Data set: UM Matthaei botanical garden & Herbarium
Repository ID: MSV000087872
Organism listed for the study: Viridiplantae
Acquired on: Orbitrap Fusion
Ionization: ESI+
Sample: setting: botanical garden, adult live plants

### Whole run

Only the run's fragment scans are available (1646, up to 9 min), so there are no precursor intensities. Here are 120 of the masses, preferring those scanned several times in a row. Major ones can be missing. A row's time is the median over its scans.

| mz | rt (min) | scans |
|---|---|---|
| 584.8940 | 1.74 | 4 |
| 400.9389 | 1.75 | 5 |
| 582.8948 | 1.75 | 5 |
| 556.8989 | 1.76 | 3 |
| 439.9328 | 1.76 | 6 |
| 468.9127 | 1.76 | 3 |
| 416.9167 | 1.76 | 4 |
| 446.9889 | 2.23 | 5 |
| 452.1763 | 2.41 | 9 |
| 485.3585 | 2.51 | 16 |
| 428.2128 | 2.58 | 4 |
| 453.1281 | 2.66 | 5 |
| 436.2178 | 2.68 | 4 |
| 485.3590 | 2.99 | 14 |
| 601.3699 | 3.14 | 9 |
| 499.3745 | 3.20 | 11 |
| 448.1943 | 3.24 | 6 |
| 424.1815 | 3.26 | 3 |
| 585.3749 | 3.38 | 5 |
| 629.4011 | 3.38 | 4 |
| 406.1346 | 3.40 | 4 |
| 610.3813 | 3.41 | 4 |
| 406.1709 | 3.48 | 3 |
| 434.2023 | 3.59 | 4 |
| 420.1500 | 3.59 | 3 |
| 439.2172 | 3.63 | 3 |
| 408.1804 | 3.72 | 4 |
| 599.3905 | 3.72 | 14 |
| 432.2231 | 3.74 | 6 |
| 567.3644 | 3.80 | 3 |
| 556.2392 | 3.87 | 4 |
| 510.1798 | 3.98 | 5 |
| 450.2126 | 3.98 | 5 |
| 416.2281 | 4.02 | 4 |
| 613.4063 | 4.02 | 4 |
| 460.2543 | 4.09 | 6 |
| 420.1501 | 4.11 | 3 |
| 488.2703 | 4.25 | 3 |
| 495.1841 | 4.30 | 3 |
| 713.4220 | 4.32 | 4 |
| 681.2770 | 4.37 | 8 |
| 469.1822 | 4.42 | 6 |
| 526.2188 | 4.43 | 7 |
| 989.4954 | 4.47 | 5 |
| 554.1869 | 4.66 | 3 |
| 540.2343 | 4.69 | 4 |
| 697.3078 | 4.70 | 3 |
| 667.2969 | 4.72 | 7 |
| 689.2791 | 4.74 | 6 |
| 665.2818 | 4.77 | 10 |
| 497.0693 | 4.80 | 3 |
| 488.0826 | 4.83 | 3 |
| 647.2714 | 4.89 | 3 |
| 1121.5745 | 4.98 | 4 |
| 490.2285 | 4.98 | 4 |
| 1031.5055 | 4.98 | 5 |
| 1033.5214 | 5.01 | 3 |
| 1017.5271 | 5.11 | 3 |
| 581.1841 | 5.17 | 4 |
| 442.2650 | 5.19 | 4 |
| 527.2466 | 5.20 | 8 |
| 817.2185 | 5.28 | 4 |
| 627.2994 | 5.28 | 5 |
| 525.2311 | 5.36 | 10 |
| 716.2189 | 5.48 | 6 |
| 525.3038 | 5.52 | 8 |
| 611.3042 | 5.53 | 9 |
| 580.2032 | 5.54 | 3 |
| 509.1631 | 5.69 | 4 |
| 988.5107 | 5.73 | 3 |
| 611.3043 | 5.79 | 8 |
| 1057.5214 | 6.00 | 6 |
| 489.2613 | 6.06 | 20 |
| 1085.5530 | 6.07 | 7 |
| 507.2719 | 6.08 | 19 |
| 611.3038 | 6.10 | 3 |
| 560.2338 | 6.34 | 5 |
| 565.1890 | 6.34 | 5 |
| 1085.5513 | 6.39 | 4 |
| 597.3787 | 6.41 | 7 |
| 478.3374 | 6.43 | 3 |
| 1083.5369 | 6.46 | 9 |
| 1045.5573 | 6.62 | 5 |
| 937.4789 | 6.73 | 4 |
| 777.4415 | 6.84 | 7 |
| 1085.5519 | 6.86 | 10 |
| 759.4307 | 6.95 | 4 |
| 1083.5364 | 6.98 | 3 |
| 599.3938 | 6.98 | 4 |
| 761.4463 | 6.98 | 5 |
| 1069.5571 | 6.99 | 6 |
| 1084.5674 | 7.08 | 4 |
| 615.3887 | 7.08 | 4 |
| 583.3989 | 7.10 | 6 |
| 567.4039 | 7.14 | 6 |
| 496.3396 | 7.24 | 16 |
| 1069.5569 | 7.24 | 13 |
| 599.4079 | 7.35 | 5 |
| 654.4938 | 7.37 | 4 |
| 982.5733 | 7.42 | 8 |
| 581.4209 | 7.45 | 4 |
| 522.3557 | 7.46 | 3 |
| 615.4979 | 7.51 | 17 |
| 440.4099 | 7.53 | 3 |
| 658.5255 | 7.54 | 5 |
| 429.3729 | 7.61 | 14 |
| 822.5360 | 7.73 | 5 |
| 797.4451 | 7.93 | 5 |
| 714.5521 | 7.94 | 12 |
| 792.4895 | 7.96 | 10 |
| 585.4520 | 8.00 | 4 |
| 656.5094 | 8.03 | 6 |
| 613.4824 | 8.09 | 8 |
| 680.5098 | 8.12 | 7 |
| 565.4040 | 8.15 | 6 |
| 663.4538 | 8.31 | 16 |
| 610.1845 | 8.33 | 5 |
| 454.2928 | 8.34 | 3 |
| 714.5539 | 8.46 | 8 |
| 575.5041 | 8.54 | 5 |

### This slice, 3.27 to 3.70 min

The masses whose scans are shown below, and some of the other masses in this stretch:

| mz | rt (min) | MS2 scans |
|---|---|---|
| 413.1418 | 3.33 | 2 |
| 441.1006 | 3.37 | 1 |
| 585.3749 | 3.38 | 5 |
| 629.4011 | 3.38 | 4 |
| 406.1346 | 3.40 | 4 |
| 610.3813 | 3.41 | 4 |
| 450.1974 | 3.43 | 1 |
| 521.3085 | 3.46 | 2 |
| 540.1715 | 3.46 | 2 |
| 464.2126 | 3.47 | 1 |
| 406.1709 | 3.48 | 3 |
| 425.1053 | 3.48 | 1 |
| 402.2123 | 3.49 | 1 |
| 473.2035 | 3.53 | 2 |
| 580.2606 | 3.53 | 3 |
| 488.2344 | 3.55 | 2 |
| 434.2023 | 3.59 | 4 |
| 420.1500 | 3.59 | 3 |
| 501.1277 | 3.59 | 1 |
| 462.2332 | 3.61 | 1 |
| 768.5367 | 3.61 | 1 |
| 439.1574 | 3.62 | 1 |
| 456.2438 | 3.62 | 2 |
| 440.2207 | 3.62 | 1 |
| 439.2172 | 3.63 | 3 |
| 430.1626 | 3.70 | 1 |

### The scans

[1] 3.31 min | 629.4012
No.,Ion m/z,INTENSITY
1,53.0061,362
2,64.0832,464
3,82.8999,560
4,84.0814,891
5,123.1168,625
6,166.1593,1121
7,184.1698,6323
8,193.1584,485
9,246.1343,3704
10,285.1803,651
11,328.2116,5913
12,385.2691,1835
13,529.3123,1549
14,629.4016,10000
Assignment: Low-mass fragments fit 166.1593 C11H20N+, 123.1168 C9H15+, 84.0814 C5H10N+. Ranked ion formulas (unconfirmed): C32H57N2O10+ 0.46.

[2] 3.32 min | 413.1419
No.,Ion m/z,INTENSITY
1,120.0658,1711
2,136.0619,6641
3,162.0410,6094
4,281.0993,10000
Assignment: Tentative: N6-Threonylcarbamoyladenosine (C15H20N6O8, [M+H]+), CC(O)C(NC(=O)Nc1ncnc2c1ncn2C1OC(CO)C(O)C1O)C(=O)O, or a close isomer.
Peak formulas, by exact mass:
  281.0993 C10H13N6O4+
  162.0410 C6H4N5O+
  136.0619 C5H6N5+
  120.0658 C4H10NO3+

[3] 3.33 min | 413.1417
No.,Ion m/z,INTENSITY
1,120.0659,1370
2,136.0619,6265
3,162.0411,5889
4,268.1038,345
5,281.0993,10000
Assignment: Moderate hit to N6-Threonylcarbamoyladenosine, CC(O)C(NC(=O)Nc1ncnc2c1ncn2C1OC(CO)C(O)C1O)C(=O)O; C15H20N6O8 as [M+H]+. The formula is firmer than the structure.
Peak formulas, by exact mass:
  281.0993 C10H13N6O4+
  162.0411 C6H4N5O+
  136.0619 C5H6N5+
  120.0659 C4H10NO3+

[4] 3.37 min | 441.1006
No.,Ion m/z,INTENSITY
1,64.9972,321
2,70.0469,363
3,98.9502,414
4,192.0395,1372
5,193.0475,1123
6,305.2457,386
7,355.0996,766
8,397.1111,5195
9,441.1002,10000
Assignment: Likely formula C17H22O12 ([M+Na]+, ion C17H22NaO12+).
Peak formulas, by exact mass:
  441.1002 precursor
  397.1111 C16H22NaO10+ loss of CO2
  355.0996 C14H20NaO9+ loss of C3H2O3
  193.0475 C8H10NaO4+
  192.0395 C8H9NaO4+•
Chance of each structure for C17H22O12 [M+Na]+:
  COc1cc(O)cc(OC)c1OC1OC(COC(=O)CC(=O)O)C(O)C(O)C1O (in silico) 13%
  COc1cc(OC2OC(COC(=O)CC(=O)O)C(O)C(O)C2O)cc(OC)c1O (in silico) 11%
  not listed 76%

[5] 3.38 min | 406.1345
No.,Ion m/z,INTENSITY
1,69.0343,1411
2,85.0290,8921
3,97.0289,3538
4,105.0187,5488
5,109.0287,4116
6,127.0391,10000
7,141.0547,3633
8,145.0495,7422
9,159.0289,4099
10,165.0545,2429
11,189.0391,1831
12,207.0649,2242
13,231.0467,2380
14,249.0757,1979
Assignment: Likely formula C16H20O11 ([M+NH4]+, ion C16H24NO11+).
Peak formulas, by exact mass:
  249.0757 C13H13O5+
  207.0649 C11H11O4+
  189.0391 C7H9O6+
  165.0545 C9H9O3+
  159.0289 C6H7O5+
  145.0495 C6H9O4+
  141.0547 C7H9O3+
  127.0391 C6H7O3+
  109.0287 C6H5O2+
  105.0187 C3H5O4+
  97.0289 C5H5O2+
  85.0290 C4H5O2+
  69.0343 C4H5O+
Chance of each structure for C16H20O11 [M+NH4]+:
  COc1cc(OC2OC(COC(=O)CC(=O)O)C(O)C(O)C2O)ccc1O (in silico) 13%
  not listed 87%

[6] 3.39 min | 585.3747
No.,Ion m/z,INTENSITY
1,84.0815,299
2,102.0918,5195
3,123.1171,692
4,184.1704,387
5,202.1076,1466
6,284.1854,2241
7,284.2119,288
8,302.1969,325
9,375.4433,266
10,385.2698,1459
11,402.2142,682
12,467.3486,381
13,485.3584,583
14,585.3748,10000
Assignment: Ion formula probably C30H53N2O9+.
Peak formulas, by exact mass:
  585.3748 precursor
  485.3584 C26H49N2O6+
  467.3486 C26H47N2O5+
  402.2142 C19H32NO8+
  385.2698 C20H37N2O5+
  302.1969 C15H28NO5+
  284.1854 C15H26NO4+
  202.1076 C9H16NO4+
  184.1704 C11H22NO+
  123.1171 C9H15+
  102.0918 C5H12NO+
  84.0815 C5H10N+
Chance of each structure for C30H52N2O9 [M+H]+:
  CC1(C)CC(OC(=O)CCC(=O)OC2CC(C)(C)N(CCOC(=O)CCC(=O)O)C(C)(C)C2)CC(C)(C)N1CCO (in silico) 10%
  not listed 90%

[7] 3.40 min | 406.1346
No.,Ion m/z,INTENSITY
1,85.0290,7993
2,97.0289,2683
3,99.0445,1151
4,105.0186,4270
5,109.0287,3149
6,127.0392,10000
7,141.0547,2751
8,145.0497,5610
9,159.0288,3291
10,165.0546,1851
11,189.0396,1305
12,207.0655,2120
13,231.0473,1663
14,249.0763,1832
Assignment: Likely formula C16H20O11 ([M+NH4]+, ion C16H24NO11+). Class: Organooxygen compounds.
Peak formulas, by exact mass:
  249.0763 C13H13O5+
  207.0655 C11H11O4+
  189.0396 C7H9O6+
  165.0546 C9H9O3+
  159.0288 C6H7O5+
  145.0497 C6H9O4+
  141.0547 C7H9O3+
  127.0392 C6H7O3+
  109.0287 C6H5O2+
  105.0186 C3H5O4+
  99.0445 C5H7O2+
  97.0289 C5H5O2+
  85.0290 C4H5O2+
Chance of each structure for C16H20O11 [M+NH4]+:
  COc1cc(OC2OC(COC(=O)CC(=O)O)C(O)C(O)C2O)ccc1O (in silico) 13%
  not listed 87%

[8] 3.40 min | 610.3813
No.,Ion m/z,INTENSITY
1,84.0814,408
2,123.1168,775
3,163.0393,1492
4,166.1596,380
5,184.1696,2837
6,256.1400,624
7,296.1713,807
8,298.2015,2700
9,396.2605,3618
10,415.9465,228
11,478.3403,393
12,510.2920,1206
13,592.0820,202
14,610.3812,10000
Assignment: Precursor loses C5H8O4 to 478.3403. Low-mass fragments fit 166.1596 C11H20N+, 123.1168 C9H15+, 84.0814 C5H10N+.

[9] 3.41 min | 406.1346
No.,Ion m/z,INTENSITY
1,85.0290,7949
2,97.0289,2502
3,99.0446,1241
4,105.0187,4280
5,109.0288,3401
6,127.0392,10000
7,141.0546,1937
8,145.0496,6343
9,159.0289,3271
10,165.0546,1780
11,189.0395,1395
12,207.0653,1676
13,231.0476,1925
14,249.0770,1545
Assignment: Likely formula C16H20O11 ([M+NH4]+, ion C16H24NO11+). Class: Organooxygen compounds.
Peak formulas, by exact mass:
  249.0770 C13H13O5+
  207.0653 C11H11O4+
  189.0395 C7H9O6+
  165.0546 C9H9O3+
  159.0289 C6H7O5+
  145.0496 C6H9O4+
  141.0546 C7H9O3+
  127.0392 C6H7O3+
  109.0288 C6H5O2+
  105.0187 C3H5O4+
  99.0446 C5H7O2+
  97.0289 C5H5O2+
  85.0290 C4H5O2+
Chance of each structure for C16H20O11 [M+NH4]+:
  COc1cc(OC2OC(COC(=O)CC(=O)O)C(O)C(O)C2O)ccc1O (in silico) 13%
  not listed 87%

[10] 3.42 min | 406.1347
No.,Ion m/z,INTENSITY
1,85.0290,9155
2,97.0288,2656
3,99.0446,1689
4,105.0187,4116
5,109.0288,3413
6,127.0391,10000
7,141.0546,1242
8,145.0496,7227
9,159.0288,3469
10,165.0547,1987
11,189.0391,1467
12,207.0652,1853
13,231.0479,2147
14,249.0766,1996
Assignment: Likely formula C16H20O11 ([M+NH4]+, ion C16H24NO11+).
Peak formulas, by exact mass:
  249.0766 C13H13O5+
  207.0652 C11H11O4+
  189.0391 C7H9O6+
  165.0547 C9H9O3+
  159.0288 C6H7O5+
  145.0496 C6H9O4+
  141.0546 C7H9O3+
  127.0391 C6H7O3+
  109.0288 C6H5O2+
  105.0187 C3H5O4+
  99.0446 C5H7O2+
  97.0288 C5H5O2+
  85.0290 C4H5O2+
Chance of each structure for C16H20O11 [M+NH4]+:
  COc1cc(OC2OC(COC(=O)CC(=O)O)C(O)C(O)C2O)ccc1O (in silico) 13%
  not listed 87%

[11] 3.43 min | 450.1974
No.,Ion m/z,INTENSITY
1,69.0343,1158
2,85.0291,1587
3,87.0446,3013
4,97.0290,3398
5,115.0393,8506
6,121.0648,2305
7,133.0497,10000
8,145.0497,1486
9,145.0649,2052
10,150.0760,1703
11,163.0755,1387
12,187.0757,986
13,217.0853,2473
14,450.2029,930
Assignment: [M+NH4]+ of C19H28O11: osmanthuside H, OCC1(O)COC(OCC2OC(OCCc3ccc(O)cc3)C(O)C(O)C2O)C1O, or an isomer much like it. Class: Phenols.
Peak formulas, by exact mass:
  450.2029 precursor
  217.0853 C13H13O3+
  187.0757 C12H11O2+
  163.0755 C10H11O2+
  150.0760 C5H12NO4+
  145.0649 C10H9O+
  145.0497 C6H9O4+
  133.0497 C5H9O4+
  121.0648 C8H9O+
  115.0393 C5H7O3+
  97.0290 C5H5O2+
  87.0446 C4H7O2+
  85.0291 C4H5O2+
  69.0343 C4H5O+

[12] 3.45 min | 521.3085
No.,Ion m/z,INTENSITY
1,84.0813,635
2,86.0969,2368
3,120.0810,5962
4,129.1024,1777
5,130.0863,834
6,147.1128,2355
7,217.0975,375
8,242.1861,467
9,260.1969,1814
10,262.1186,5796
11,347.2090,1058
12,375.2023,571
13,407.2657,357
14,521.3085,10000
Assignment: Likely formula C25H40N6O6 ([M+H]+, ion C25H41N6O6+). Class: Polypeptides.
Peak formulas, by exact mass:
  521.3085 precursor
  407.2657 C21H35N4O4+
  375.2023 C19H27N4O4+
  347.2090 C18H27N4O3+
  262.1186 C13H16N3O3+
  260.1969 C12H26N3O3+
  242.1861 C12H24N3O2+
  217.0975 C12H13N2O2+
  147.1128 C6H15N2O2+
  130.0863 C6H12NO2+
  129.1024 C6H13N2O+
  120.0810 C8H10N+
  86.0969 C5H12N+
  84.0813 C5H10N+

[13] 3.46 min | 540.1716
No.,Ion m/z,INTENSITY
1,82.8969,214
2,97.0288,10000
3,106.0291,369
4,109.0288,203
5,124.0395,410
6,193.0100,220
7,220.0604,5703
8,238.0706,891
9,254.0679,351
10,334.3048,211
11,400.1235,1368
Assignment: Likely formula C24H29NO13 ([M+H]+, ion C24H30NO13+).
Peak formulas, by exact mass:
  400.1235 C17H22NO10+
  238.0706 C11H12NO5+
  220.0604 C11H10NO4+
  124.0395 C6H6NO2+
  97.0288 C5H5O2+

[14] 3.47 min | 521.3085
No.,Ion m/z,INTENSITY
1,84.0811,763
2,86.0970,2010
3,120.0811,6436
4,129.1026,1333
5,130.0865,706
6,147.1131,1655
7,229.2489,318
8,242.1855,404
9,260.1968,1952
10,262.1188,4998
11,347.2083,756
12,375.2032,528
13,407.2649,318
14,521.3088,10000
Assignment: Likely formula C25H40N6O6 ([M+H]+, ion C25H41N6O6+).
Peak formulas, by exact mass:
  521.3088 precursor
  407.2649 C21H35N4O4+
  375.2032 C19H27N4O4+
  347.2083 C18H27N4O3+
  262.1188 C13H16N3O3+
  260.1968 C12H26N3O3+
  147.1131 C6H15N2O2+
  130.0865 C6H12NO2+
  129.1026 C6H13N2O+
  120.0811 C8H10N+
  86.0970 C5H12N+
  84.0811 C5H10N+

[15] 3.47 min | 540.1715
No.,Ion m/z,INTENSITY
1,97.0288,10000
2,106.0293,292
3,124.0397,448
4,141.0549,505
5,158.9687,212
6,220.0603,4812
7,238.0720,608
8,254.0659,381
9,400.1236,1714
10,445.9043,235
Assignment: The ion is C24H30NO13+. Class: Organooxygen compounds.
Peak formulas, by exact mass:
  400.1236 C17H22NO10+
  238.0720 C11H12NO5+
  220.0603 C11H10NO4+
  141.0549 C7H9O3+
  124.0397 C6H6NO2+
  97.0288 C5H5O2+

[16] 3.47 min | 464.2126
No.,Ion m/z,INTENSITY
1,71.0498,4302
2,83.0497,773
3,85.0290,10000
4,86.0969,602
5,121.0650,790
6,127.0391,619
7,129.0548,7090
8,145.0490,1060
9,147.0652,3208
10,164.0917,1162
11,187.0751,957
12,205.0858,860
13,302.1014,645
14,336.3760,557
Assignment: The ion is C20H34NO11+.
Peak formulas, by exact mass:
  205.0858 C12H13O3+
  187.0751 C12H11O2+
  164.0917 C6H14NO4+
  147.0652 C6H11O4+
  145.0490 C6H9O4+
  129.0548 C6H9O3+
  127.0391 C6H7O3+
  121.0650 C8H9O+
  85.0290 C4H5O2+
  83.0497 C5H7O+
  71.0498 C4H7O+

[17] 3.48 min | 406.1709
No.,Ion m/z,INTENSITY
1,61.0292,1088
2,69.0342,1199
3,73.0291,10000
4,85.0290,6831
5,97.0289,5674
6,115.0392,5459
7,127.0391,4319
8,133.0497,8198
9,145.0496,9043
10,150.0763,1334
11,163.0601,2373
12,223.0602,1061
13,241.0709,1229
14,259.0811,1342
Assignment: [M+NH4]+ of C17H24O10; a weak lead is OC1COC(OCC2OC(Oc3ccccc3)C(O)C(O)C2O)C(O)C1O or something close to it.
Peak formulas, by exact mass:
  259.0811 C11H15O7+
  241.0709 C11H13O6+
  223.0602 C11H11O5+
  163.0601 C6H11O5+
  150.0763 C5H12NO4+
  145.0496 C6H9O4+
  133.0497 C5H9O4+
  127.0391 C6H7O3+
  115.0392 C5H7O3+
  97.0289 C5H5O2+
  85.0290 C4H5O2+
  73.0291 C3H5O2+
  69.0342 C4H5O+
  61.0292 C2H5O2+

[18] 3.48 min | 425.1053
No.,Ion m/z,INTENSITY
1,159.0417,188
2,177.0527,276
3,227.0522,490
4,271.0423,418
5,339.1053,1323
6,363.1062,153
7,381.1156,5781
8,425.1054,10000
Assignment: Likely formula C17H22O11 ([M+Na]+, ion C17H22NaO11+).
Peak formulas, by exact mass:
  425.1054 precursor
  381.1156 C16H22NaO9+ loss of CO2
  339.1053 C14H20NaO8+ loss of C3H2O3
  271.0423 C9H12NaO8+
  227.0522 C8H12NaO6+
  177.0527 C8H10NaO3+
Chance of each structure for C17H22O11 [M+Na]+:
  O=C(O)CC(=O)OCC1OC(Oc2ccc(CCO)cc2O)C(O)C(O)C1O (in silico) 11%
  O=C(O)CC(=O)OCC1OC(Oc2cc(CCO)ccc2O)C(O)C(O)C1O (in silico) 3%
  not listed 86%

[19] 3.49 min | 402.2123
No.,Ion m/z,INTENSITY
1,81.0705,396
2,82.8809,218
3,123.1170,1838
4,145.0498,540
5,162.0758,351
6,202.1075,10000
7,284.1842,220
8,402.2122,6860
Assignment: Likely formula C19H31NO8 ([M+H]+, ion C19H32NO8+). Class: Carboxylic acids and derivatives.
Peak formulas, by exact mass:
  402.2122 precursor
  202.1075 C9H16NO4+
  145.0498 C6H9O4+
  123.1170 C9H15+
Chance of each structure for C19H31NO8 [M+H]+:
  CC1(C)CC(OC(=O)CCC(=O)O)CC(C)(C)N1CCOC(=O)CCC(=O)O (in silico) 22%
  not listed 78%

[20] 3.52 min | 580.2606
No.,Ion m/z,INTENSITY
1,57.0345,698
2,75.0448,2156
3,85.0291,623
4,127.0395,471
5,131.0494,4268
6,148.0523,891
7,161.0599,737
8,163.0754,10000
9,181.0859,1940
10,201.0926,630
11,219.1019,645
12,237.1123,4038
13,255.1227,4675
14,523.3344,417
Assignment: Ion formula probably C25H42NO14+.
Peak formulas, by exact mass:
  255.1227 C13H19O5+
  237.1123 C13H17O4+
  219.1019 C13H15O3+
  181.0859 C10H13O3+
  163.0754 C10H11O2+
  161.0599 C10H9O2+
  131.0494 C9H7O+
  127.0395 C6H7O3+
  85.0291 C4H5O2+
  75.0448 C3H7O2+
  57.0345 C3H5O+

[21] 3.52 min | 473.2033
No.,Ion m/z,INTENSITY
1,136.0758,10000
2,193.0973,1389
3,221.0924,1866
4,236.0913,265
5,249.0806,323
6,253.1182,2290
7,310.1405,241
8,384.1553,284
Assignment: The ion is C23H29N4O7+. Class: Polypeptides.
Peak formulas, by exact mass:
  253.1182 C12H17N2O4+
  221.0924 C11H13N2O3+
  193.0973 C10H13N2O2+
  136.0758 C8H10NO+

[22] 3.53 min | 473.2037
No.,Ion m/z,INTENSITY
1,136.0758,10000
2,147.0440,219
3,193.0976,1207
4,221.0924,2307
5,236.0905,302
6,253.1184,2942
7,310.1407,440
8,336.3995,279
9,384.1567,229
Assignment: Likely formula C23H28N4O7 ([M+H]+, ion C23H29N4O7+).
Peak formulas, by exact mass:
  310.1407 C14H20N3O5+
  253.1184 C12H17N2O4+
  221.0924 C11H13N2O3+
  193.0976 C10H13N2O2+
  136.0758 C8H10NO+

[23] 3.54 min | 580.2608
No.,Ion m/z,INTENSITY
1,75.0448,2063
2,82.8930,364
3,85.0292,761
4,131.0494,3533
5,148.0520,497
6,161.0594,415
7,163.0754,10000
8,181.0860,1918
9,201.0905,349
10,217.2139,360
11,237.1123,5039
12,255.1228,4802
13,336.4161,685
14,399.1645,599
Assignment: Ion formula probably C25H42NO14+.
Peak formulas, by exact mass:
  399.1645 C19H27O9+
  255.1228 C13H19O5+
  237.1123 C13H17O4+
  181.0860 C10H13O3+
  163.0754 C10H11O2+
  161.0594 C10H9O2+
  131.0494 C9H7O+
  85.0292 C4H5O2+
  75.0448 C3H7O2+

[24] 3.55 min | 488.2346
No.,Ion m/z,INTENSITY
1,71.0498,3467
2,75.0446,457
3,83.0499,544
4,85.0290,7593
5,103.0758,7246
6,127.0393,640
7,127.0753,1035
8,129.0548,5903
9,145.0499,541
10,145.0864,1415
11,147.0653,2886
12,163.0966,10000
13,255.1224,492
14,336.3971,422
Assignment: Likely formula C19H34O13 ([M+NH4]+, ion C19H38NO13+).
Peak formulas, by exact mass:
  255.1224 C13H19O5+
  163.0966 C7H15O4+
  147.0653 C6H11O4+
  145.0864 C7H13O3+
  145.0499 C6H9O4+
  129.0548 C6H9O3+
  127.0753 C7H11O2+
  127.0393 C6H7O3+
  103.0758 C5H11O2+
  85.0290 C4H5O2+
  83.0499 C5H7O+
  75.0446 C3H7O2+
  71.0498 C4H7O+

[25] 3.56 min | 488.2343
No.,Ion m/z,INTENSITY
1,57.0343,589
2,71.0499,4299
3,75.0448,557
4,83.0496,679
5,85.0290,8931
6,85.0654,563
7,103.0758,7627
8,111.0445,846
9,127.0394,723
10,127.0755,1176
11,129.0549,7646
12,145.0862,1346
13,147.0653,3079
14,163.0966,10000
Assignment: Likely formula C19H34O13 ([M+NH4]+, ion C19H38NO13+).
Peak formulas, by exact mass:
  163.0966 C7H15O4+
  147.0653 C6H11O4+
  145.0862 C7H13O3+
  129.0549 C6H9O3+
  127.0755 C7H11O2+
  127.0394 C6H7O3+
  111.0445 C6H7O2+
  103.0758 C5H11O2+
  85.0654 C5H9O+
  85.0290 C4H5O2+
  83.0496 C5H7O+
  75.0448 C3H7O2+
  71.0499 C4H7O+
  57.0343 C3H5O+

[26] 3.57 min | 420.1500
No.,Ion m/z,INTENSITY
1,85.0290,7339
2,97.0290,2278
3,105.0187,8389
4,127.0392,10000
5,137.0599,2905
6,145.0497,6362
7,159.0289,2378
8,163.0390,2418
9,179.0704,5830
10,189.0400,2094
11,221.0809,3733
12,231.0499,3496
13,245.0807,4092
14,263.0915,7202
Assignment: Likely formula C17H22O11 ([M+NH4]+, ion C17H26NO11+).
Peak formulas, by exact mass:
  263.0915 C14H15O5+
  245.0807 C14H13O4+
  231.0499 C9H11O7+
  221.0809 C12H13O4+
  189.0400 C7H9O6+
  179.0704 C10H11O3+
  163.0390 C9H7O3+
  159.0289 C6H7O5+
  145.0497 C6H9O4+
  137.0599 C8H9O2+
  127.0392 C6H7O3+
  105.0187 C3H5O4+
  97.0290 C5H5O2+
  85.0290 C4H5O2+
Chance of each structure for C17H22O11 [M+NH4]+:
  O=C(O)CC(=O)OCC1OC(OCCc2ccc(O)c(O)c2)C(O)C(O)C1O (in silico) 13%
  not listed 87%

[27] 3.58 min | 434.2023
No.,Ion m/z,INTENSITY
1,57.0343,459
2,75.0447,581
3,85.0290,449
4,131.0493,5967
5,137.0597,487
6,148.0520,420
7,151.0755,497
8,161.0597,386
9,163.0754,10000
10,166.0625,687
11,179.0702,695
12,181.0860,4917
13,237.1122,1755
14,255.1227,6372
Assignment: [M+NH4]+ of C19H28O10; a weak lead is COc1cc(C=CCO)ccc1OC(CO)COC1OC(CO)C(O)C(O)C1O or something close to it.
Peak formulas, by exact mass:
  255.1227 C13H19O5+
  237.1122 C13H17O4+
  181.0860 C10H13O3+
  179.0702 C10H11O3+
  163.0754 C10H11O2+
  151.0755 C9H11O2+
  137.0597 C8H9O2+
  131.0493 C9H7O+
  85.0290 C4H5O2+
  75.0447 C3H7O2+
  57.0343 C3H5O+
Chance of each structure for C19H28O10 [M+NH4]+:
  COc1cc(C=CCO)ccc1OC(CO)COC1OC(CO)C(O)C(O)C1O 28%
  COc1cc(C=CCOC(CO)COC2OC(CO)C(O)C(O)C2O)ccc1O 13%
  not listed 59%

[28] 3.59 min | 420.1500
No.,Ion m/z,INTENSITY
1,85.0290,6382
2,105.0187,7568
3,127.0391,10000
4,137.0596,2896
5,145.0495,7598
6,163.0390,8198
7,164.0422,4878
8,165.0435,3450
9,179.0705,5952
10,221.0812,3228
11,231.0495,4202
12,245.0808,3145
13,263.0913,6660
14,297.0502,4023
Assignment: Likely formula C17H22O11 ([M+NH4]+, ion C17H26NO11+).
Peak formulas, by exact mass:
  263.0913 C14H15O5+
  245.0808 C14H13O4+
  231.0495 C9H11O7+
  221.0812 C12H13O4+
  179.0705 C10H11O3+
  163.0390 C9H7O3+
  145.0495 C6H9O4+
  137.0596 C8H9O2+
  127.0391 C6H7O3+
  105.0187 C3H5O4+
  85.0290 C4H5O2+
Chance of each structure for C17H22O11 [M+NH4]+:
  O=C(O)CC(=O)OCC1OC(OCCc2ccc(O)c(O)c2)C(O)C(O)C1O (in silico) 13%
  not listed 87%

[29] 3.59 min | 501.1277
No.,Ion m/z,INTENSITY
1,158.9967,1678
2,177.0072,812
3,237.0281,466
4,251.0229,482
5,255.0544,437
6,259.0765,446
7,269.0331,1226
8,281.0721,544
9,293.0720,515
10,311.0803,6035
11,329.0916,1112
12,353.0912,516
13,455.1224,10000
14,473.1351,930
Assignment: Likely iron adduct ion: FeC18H29N4O9+.

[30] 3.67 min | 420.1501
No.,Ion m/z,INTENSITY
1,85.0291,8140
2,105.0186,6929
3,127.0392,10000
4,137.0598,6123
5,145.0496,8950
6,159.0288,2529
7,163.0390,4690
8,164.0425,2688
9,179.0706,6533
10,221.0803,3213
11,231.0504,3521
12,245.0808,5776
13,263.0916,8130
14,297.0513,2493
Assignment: Likely formula C17H22O11 ([M+NH4]+, ion C17H26NO11+).
Peak formulas, by exact mass:
  263.0916 C14H15O5+
  245.0808 C14H13O4+
  231.0504 C9H11O7+
  221.0803 C12H13O4+
  179.0706 C10H11O3+
  163.0390 C9H7O3+
  159.0288 C6H7O5+
  145.0496 C6H9O4+
  137.0598 C8H9O2+
  127.0392 C6H7O3+
  105.0186 C3H5O4+
  85.0291 C4H5O2+
Chance of each structure for C17H22O11 [M+NH4]+:
  O=C(O)CC(=O)OCC1OC(OCCc2ccc(O)c(O)c2)C(O)C(O)C1O (in silico) 13%
  not listed 87%

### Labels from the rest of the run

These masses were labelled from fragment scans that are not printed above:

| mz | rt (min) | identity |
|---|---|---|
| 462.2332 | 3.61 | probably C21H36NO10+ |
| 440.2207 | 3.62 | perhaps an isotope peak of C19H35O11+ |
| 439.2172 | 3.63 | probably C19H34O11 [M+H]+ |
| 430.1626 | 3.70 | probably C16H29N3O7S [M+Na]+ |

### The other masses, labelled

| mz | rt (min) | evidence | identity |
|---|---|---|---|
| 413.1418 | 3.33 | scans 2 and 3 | tentatively N6-Threonylcarbamoyladenosine or an isomer, C15H20N6O8 [M+H]+ |
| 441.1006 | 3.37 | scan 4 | probably C17H22O12 [M+Na]+ |
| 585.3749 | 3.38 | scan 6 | tentatively C30H53N2O9+ |
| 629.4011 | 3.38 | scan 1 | unknown |
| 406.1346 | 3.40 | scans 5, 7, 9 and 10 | probably C16H20O11 [M+NH4]+ |
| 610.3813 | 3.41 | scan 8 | unknown |
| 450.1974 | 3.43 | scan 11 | osmanthuside H or an isomer, C19H28O11 [M+NH4]+ |
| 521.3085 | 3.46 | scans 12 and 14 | probably C25H40N6O6 [M+H]+ |
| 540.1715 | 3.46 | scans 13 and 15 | probably C24H29NO13 [M+H]+ |
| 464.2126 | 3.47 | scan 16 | C20H34NO11+ |
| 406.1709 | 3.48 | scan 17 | tentatively OC1COC(OCC2OC(Oc3ccccc3)C(O)C(O)C2O)C(O)C1O or an isomer, C17H24O10 [M+NH4]+ |
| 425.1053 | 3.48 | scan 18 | probably C17H22O11 [M+Na]+ |
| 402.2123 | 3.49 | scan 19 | probably C19H31NO8 [M+H]+ |
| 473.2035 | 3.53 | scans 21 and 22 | probably C23H28N4O7 [M+H]+ |
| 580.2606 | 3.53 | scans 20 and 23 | tentatively C25H42NO14+ |
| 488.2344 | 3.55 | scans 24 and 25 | probably C19H34O13 [M+NH4]+ |
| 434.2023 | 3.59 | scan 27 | tentatively COc1cc(C=CCO)ccc1OC(CO)COC1OC(CO)C(O)C(O)C1O or an isomer, C19H28O10 [M+NH4]+ |
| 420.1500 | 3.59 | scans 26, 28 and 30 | probably C17H22O11 [M+NH4]+ |
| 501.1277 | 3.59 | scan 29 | probably an iron adduct ion |
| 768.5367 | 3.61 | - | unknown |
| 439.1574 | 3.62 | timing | probably [M+Na]+ of the molecule that gives 434.2023 (tentatively COc1cc(C=CCO)ccc1OC(CO)COC1OC(CO)C(O)C(O)C1O or an isomer) |
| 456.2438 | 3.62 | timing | probably [M+NH4]+ of the molecule that gives 439.2172 (C19H34O11) |

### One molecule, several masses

- At 3.59 min, 2 masses probably come from one molecule, tentatively COc1cc(C=CCO)ccc1OC(CO)COC1OC(CO)C(O)C(O)C1O or an isomer (C19H28O10): 434.2023 [M+NH4]+ and 439.1574 [M+Na]+.
- At 3.63 min, 2 masses probably come from one molecule, C19H34O11: 439.2172 [M+H]+ and 456.2438 [M+NH4]+.